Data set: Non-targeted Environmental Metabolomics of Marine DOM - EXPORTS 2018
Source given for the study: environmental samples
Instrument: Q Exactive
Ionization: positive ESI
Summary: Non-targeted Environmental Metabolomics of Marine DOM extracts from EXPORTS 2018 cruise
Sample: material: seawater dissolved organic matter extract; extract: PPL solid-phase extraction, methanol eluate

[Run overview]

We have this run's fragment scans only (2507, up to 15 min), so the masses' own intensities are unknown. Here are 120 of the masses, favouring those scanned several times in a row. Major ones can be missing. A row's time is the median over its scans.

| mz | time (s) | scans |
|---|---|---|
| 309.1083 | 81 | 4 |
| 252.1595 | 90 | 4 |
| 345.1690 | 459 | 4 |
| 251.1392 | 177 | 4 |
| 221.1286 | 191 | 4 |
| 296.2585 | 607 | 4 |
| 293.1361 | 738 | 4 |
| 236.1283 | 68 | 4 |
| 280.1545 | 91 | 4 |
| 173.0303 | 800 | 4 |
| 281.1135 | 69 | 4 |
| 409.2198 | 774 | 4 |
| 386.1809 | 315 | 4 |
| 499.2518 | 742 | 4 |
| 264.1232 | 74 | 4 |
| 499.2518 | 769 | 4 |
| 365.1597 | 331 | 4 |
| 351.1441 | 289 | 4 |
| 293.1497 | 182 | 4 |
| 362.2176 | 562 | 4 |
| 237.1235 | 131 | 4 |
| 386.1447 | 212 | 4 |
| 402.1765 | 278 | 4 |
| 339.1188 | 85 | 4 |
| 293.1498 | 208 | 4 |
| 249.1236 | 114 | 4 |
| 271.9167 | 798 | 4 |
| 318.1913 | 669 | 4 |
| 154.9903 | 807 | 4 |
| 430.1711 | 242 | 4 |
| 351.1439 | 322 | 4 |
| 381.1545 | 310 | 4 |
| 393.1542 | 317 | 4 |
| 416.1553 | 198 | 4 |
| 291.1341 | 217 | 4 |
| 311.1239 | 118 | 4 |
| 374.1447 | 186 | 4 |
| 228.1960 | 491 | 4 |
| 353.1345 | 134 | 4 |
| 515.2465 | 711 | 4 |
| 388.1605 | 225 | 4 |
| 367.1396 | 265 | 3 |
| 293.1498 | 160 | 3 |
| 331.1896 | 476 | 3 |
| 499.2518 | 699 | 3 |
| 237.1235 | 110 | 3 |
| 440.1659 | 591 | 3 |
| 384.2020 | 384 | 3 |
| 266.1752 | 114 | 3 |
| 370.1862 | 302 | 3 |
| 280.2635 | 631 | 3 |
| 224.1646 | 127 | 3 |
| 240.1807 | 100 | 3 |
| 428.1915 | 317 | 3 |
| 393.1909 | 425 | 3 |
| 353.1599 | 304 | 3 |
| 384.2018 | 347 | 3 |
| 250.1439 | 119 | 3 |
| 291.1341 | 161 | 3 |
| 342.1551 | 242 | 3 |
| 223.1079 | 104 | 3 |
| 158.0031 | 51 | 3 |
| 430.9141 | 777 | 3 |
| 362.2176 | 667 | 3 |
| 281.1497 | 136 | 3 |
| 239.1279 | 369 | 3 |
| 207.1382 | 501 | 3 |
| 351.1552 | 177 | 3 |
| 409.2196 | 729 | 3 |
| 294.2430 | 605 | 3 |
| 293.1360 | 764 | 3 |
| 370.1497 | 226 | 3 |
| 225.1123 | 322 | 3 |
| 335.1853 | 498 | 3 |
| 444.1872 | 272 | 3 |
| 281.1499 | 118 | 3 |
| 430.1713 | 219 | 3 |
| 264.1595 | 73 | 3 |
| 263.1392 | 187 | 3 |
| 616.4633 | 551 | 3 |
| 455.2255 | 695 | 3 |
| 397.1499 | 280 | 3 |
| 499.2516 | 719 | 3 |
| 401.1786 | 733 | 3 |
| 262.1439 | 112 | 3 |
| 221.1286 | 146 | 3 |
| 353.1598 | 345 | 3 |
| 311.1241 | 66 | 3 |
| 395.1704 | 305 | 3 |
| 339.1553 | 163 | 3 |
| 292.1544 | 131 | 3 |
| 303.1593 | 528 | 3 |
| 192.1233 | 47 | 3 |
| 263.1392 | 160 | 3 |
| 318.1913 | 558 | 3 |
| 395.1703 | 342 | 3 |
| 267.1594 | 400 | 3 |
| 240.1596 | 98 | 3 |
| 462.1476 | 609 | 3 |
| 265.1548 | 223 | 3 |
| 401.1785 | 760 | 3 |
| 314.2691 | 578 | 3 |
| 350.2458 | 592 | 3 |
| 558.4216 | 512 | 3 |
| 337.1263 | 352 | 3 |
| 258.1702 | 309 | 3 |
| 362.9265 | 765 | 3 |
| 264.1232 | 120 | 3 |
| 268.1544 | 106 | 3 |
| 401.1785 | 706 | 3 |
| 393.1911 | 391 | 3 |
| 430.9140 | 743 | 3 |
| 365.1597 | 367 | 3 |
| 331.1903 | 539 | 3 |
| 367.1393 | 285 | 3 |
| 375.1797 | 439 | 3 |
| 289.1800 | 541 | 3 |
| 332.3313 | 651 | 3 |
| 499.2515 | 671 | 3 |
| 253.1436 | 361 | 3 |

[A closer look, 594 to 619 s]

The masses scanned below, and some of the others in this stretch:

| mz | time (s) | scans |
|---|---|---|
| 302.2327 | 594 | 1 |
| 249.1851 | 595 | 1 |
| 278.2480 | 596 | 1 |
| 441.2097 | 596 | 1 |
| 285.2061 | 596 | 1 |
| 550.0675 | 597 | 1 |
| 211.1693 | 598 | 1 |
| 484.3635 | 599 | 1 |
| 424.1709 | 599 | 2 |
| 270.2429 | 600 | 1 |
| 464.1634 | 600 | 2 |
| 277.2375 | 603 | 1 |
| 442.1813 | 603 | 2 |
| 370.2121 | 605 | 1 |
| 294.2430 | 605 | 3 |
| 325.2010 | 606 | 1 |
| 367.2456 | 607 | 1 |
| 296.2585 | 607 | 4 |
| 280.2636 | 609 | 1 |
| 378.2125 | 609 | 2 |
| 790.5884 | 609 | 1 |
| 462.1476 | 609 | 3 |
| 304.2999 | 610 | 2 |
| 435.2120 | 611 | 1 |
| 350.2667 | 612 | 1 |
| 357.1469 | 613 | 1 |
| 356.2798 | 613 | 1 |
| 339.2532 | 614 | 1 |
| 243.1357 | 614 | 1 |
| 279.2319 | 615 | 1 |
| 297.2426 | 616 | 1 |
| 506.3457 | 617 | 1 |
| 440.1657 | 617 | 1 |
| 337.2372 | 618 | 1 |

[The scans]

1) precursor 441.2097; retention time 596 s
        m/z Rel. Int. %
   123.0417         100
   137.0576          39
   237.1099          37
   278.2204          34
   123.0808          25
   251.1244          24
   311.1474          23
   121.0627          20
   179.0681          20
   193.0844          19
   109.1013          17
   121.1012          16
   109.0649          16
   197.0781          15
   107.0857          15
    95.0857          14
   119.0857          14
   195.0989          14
Fragment formulas: 311.1474 C14H24NaO6+, 237.1099 C11H18NaO4+, 179.0681 C8H12NaO3+, 137.0576 C6H10NaO2+, 123.0417 C5H8NaO2+, 121.0627 C6H10NaO+. Ion C20H34NaO9+, likely [M+Na]+ of C20H34O9; structure open.

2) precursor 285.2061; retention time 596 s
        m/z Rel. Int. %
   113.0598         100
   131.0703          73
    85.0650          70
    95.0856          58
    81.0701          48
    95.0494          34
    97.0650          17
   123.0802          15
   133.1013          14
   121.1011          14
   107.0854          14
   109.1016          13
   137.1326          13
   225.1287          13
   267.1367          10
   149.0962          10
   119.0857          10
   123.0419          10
Assigned product ions: 131.0703 C6H11O3+, 113.0598 C6H9O2+, 95.0856 C7H11+, 85.0650 C5H9O+. Ion formula C16H29O4+; adduct and structure open.

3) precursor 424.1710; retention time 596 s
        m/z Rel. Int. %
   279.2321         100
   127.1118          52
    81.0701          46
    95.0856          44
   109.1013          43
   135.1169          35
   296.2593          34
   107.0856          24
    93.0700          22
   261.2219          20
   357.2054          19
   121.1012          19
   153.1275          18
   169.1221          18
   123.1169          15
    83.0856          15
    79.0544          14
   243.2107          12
Small ions: 135.1169 C10H15+, 127.1118 C8H15O+, 109.1013 C8H13+, 95.0856 C7H11+, 81.0701 C6H9+. Formula: undetermined. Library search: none.

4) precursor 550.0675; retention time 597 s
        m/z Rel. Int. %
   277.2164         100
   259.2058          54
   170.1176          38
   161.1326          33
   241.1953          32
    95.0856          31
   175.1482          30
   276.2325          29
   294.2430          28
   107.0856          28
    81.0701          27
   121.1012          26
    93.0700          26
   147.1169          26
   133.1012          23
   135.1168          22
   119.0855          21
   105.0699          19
Small ions: 170.1176 C9H16NO2+, 161.1326 C12H17+, 107.0856 C8H11+, 95.0856 C7H11+, 81.0701 C6H9+. Formula: undetermined. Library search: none.

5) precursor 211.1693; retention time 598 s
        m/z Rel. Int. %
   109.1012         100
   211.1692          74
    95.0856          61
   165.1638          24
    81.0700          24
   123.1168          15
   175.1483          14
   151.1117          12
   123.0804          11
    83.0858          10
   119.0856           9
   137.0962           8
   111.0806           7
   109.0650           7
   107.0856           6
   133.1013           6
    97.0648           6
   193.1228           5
Peaks explained: 165.1638 C12H21+, 109.1012 C8H13+, 95.0856 C7H11+. Ion C13H23O2+, likely [M+H]+ of C13H22O2; structure open.

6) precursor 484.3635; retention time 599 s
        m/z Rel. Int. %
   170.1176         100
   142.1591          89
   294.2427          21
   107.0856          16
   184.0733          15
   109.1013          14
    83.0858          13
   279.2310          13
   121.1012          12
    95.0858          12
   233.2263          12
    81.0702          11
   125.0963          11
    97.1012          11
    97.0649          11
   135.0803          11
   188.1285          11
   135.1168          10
Fragment formulas: 294.2427 C18H32NO2+, 170.1176 C9H16NO2+, 142.1591 C9H20N+. Ion C27H50NO6+, likely [M+H]+ of C27H49NO6; structure open.
Possible structures for C27H49NO6 [M+H]+ (probability): CC(C)(C)C(=O)CCC(NC(=O)CCCCCCCCCCCCCCCCC(=O)O)C(=O)O (0.19) | CCCCC(=O)CCC(NC(=O)CCCCCCCCCCCCCCCCC(=O)O)C(=O)O (0.03) | not listed (0.78)

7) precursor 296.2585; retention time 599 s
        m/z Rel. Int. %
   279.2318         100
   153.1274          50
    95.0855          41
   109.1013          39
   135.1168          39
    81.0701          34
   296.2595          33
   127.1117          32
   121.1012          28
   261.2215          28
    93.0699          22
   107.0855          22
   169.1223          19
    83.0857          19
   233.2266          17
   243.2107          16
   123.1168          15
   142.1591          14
Fragment formulas: 279.2318 C18H31O2+, 153.1274 C10H17O+, 109.1013 C8H13+, 95.0855 C7H11+. Ion formula C18H34NO2+; adduct and structure open.

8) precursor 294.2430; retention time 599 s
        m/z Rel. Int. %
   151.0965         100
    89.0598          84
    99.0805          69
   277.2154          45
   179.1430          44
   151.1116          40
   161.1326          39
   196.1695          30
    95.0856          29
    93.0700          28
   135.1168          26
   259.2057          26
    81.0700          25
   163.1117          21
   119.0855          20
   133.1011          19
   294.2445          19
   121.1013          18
Precursor loses NH3 to 277.2154, H2O + NH3 to 259.2057. Assigned ions: 277.2154 C18H29O2+, 99.0805 C6H11O+. Ion formula C18H32NO2+; adduct and structure open.

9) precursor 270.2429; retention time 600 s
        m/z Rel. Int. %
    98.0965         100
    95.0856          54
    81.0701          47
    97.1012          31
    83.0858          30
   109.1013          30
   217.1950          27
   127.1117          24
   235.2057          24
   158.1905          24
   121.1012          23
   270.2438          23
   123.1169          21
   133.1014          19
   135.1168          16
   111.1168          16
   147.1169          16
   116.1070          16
Assigned ions: 95.0856 C7H11+, 81.0701 C6H9+. Ion formula C16H32NO2+; adduct and structure open.

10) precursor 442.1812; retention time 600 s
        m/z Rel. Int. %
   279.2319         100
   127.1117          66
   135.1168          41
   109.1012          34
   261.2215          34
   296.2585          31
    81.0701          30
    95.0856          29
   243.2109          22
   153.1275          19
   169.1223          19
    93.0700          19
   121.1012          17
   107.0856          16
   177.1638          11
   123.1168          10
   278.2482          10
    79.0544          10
Small ions: 135.1168 C10H15+, 127.1117 C8H15O+, 109.1012 C8H13+, 95.0856 C7H11+, 81.0701 C6H9+. Formula candidates: C21H33NO5PS+ 0.11. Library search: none.

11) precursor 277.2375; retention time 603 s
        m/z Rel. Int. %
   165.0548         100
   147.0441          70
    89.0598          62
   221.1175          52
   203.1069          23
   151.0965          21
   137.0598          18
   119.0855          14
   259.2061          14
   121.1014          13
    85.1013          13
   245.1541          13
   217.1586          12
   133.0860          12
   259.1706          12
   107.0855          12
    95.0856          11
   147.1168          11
Peaks explained: 151.0965 C6H15O4+, 121.1014 C9H13+, 119.0855 C9H11+, 85.1013 C6H13+. Ion formula C15H33O4+; adduct and structure open.

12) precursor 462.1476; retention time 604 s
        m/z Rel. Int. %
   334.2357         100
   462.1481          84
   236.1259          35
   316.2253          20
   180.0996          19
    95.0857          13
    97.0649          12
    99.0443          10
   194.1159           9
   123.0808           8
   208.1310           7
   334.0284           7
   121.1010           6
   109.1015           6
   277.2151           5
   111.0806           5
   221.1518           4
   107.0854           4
Small ions: 121.1010 C9H13+, 109.1015 C8H13+, 99.0443 C5H7O2+, 97.0649 C6H9O+, 95.0857 C7H11+. Formula: undetermined. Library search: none.

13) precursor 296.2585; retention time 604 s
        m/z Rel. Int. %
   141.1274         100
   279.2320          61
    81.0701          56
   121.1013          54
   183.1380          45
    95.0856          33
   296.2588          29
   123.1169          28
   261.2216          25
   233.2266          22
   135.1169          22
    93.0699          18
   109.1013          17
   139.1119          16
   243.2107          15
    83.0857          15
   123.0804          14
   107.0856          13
Fragments: 279.2320 C18H31O2+, 183.1380 C11H19O2+, 141.1274 C9H17O+, 121.1013 C9H13+, 95.0856 C7H11+, 81.0701 C6H9+. Ion formula C18H34NO2+; adduct and structure open.

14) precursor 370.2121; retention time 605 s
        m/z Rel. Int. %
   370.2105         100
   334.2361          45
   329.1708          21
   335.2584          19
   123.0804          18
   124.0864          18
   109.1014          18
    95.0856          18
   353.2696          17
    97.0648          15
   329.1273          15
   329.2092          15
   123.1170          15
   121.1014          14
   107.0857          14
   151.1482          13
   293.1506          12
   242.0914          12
Precursor loses HCl to 334.2361. Small ions: 124.0864 C6H10N3+, 123.1170 C9H15+, 109.1014 C8H13+, 97.0648 C6H9O+, 95.0856 C7H11+. Formula: undetermined. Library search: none.

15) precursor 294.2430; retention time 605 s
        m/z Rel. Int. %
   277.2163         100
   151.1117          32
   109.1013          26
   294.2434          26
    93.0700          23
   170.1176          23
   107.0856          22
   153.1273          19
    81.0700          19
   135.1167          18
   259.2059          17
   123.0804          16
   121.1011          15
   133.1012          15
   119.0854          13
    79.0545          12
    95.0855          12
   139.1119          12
Fragment formulas: 277.2163 C18H29O2+, 170.1176 C9H16NO2+, 151.1117 C10H15O+, 109.1013 C8H13+, 107.0856 C8H11+, 93.0700 C7H9+. Ion formula C18H32NO2+; adduct and structure open.

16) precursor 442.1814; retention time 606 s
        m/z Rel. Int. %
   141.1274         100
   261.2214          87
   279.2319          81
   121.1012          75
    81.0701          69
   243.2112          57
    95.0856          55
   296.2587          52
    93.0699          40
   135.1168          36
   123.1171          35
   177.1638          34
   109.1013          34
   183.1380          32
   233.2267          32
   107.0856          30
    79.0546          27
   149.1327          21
Small ions: 141.1274 C9H17O+, 121.1012 C9H13+, 95.0856 C7H11+, 93.0699 C7H9+, 81.0701 C6H9+. Formula candidates: C21H33NO5PS+ 0.11. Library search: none.

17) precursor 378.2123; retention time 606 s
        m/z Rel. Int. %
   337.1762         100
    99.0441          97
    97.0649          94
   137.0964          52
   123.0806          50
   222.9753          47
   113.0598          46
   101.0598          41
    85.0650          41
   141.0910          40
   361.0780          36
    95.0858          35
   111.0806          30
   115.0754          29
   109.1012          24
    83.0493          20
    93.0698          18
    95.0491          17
Assigned product ions: 137.0964 C9H13O+, 99.0441 C5H7O2+, 97.0649 C6H9O+. Ion formula C17H32NO8+; adduct and structure open.
Possible structures for C17H28O8 [M+NH4]+ (probability): C(OCC(COCC1CO1)(COCC1CO1)COCC1CO1)C1CO1 (0.25) | not listed (0.75)

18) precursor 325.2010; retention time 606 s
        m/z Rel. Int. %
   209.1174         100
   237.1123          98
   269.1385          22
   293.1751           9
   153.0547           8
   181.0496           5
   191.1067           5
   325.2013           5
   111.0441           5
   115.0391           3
Tentative composition C18H29O5+.

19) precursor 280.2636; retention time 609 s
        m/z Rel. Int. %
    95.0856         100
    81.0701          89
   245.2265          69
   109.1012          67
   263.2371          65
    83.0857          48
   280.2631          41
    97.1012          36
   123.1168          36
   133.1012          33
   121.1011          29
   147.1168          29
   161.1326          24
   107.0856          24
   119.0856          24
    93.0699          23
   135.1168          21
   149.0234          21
Assigned product ions: 245.2265 C18H29+, 95.0856 C7H11+, 81.0701 C6H9+. Ion formula C18H34NO+; adduct and structure open.

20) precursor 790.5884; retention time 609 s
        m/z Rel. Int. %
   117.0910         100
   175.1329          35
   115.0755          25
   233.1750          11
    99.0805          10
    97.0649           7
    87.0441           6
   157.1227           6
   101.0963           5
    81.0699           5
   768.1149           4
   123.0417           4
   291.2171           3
Fragments: 175.1329 C9H19O3+, 117.0910 C6H13O2+. [M+NH4]+ of C39H80O14, probably CC(O)COC(C)COC(C)COC(C)COC(C)COC(C)COC(C)COC(C)COC(C)COC(C)COC(C)COC(C)COC(C)CO.
Possible structures for C39H80O14 [M+NH4]+ (probability): CC(O)COC(C)COC(C)COC(C)COC(C)COC(C)COC(C)COC(C)COC(C)COC(C)COC(C)COC(C)COC(C)CO (0.76) | not listed (0.24)

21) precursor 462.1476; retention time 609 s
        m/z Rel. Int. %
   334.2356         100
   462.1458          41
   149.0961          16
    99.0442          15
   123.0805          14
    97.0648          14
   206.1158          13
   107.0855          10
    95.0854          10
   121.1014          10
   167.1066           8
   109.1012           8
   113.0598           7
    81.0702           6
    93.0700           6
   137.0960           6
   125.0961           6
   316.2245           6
Small ions: 149.0961 C10H13O+, 107.0855 C8H11+, 99.0442 C5H7O2+, 97.0648 C6H9O+, 95.0854 C7H11+. Formula: undetermined. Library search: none.

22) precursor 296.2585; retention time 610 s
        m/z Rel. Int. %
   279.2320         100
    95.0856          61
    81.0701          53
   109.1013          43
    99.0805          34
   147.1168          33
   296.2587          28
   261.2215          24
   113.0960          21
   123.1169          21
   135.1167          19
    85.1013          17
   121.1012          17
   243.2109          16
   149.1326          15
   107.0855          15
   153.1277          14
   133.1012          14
Fragment formulas: 279.2320 C18H31O2+, 95.0856 C7H11+, 81.0701 C6H9+. Ion formula C18H34NO2+; adduct and structure open.

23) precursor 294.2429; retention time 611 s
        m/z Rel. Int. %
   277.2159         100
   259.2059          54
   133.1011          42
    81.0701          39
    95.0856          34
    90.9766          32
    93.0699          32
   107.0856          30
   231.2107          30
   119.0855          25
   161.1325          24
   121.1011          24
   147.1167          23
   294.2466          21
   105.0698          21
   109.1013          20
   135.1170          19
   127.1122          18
Assigned ions: 277.2159 C18H29O2+, 259.2059 C18H27O+, 133.1011 C10H13+, 95.0856 C7H11+, 93.0699 C7H9+, 81.0701 C6H9+. Ion formula C18H32NO2+; adduct and structure open.

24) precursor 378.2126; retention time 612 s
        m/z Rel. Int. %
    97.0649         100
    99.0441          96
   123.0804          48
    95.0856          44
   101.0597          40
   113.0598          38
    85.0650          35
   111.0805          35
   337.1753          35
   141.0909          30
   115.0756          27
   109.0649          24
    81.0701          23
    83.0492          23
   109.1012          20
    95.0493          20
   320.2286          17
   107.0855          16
Assigned ions: 113.0598 C6H9O2+, 101.0597 C5H9O2+, 99.0441 C5H7O2+, 97.0649 C6H9O+, 95.0856 C7H11+, 85.0650 C5H9O+. Ion formula C17H32NO8+; adduct and structure open.
Possible structures for C17H28O8 [M+NH4]+ (probability): C(OCC(COCC1CO1)(COCC1CO1)COCC1CO1)C1CO1 (0.25) | not listed (0.75)

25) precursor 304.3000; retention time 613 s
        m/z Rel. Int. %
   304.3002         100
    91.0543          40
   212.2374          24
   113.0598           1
Peaks explained: 212.2374 C14H30N+, 91.0543 C7H7+. Benzododecinium, CCCCCCCCCCCC[N+](C)(C)Cc1ccccc1 or a close isomer (C21H38N, [M]+). Likely class: Benzene and substituted derivatives.

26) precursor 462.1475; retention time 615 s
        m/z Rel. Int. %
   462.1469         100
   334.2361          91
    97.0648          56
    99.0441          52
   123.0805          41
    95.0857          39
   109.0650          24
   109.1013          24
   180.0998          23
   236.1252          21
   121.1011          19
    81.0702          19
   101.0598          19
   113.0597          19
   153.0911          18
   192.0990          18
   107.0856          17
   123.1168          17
Small ions: 109.1013 C8H13+, 109.0650 C7H9O+, 99.0441 C5H7O2+, 97.0648 C6H9O+, 95.0857 C7H11+. Formula: undetermined. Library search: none.

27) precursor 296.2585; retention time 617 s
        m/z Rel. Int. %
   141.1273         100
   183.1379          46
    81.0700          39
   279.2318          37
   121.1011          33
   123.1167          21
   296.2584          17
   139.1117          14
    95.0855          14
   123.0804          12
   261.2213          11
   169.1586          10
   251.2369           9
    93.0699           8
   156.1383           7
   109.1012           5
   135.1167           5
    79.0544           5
Assigned ions: 183.1379 C11H19O2+, 141.1273 C9H17O+, 81.0700 C6H9+. Ion formula C18H34NO2+; adduct and structure open.

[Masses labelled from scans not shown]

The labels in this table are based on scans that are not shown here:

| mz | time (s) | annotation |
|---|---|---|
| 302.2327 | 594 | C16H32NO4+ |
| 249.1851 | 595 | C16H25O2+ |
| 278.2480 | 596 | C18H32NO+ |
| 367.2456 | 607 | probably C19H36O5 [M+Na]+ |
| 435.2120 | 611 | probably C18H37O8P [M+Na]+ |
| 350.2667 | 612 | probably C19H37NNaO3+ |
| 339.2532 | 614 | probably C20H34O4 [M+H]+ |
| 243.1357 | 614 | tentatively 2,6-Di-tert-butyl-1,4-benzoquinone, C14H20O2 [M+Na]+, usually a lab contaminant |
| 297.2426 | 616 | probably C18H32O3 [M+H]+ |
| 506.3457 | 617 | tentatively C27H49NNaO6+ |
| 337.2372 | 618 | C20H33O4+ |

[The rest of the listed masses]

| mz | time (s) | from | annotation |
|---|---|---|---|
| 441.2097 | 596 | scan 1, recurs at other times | probably C20H34O9 [M+Na]+ (perhaps background, or a peak's tail) |
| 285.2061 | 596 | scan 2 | C16H29O4+ |
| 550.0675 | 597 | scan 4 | no label |
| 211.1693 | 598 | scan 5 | probably C13H22O2 [M+H]+ |
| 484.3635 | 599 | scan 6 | probably C27H49NO6 [M+H]+ |
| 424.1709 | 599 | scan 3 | no label |
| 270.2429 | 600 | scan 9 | C16H32NO2+ |
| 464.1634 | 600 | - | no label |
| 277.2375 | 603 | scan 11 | probably C15H33O4+ |
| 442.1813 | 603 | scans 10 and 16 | no label |
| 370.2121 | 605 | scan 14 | no label |
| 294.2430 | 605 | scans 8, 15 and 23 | C18H32NO2+ |
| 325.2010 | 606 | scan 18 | tentatively C18H29O5+ |
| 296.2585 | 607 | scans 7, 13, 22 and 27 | C18H34NO2+ |
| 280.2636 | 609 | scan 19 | C18H34NO+ |
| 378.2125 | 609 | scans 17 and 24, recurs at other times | C17H32NO8+ (perhaps background, or a peak's tail) |
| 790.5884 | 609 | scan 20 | likely CC(O)COC(C)COC(C)COC(C)COC(C)COC(C)COC(C)COC(C)COC(C)COC(C)COC(C)COC(C)COC(C)CO, C39H80O14 [M+NH4]+, usually a lab contaminant |
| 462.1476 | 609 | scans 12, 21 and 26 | no label |
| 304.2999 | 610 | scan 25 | Benzododecinium or an isomer, C21H38N [M]+, usually a lab contaminant |
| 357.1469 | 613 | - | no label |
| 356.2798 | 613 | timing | probably [M+NH4]+ of the molecule that gives 339.2532 (C20H34O4) |
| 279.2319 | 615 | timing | probably [M+H-H2O]+ of the molecule that gives 297.2426 (C18H32O3) |
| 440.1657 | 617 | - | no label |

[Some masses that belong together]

- At 614 s, 2 masses probably come from one molecule, C20H34O4: 339.2532 [M+H]+ and 356.2798 [M+NH4]+.
- At 616 s, 2 masses probably come from one molecule, C18H32O3: 297.2426 [M+H]+ and 279.2319 [M+H-H2O]+.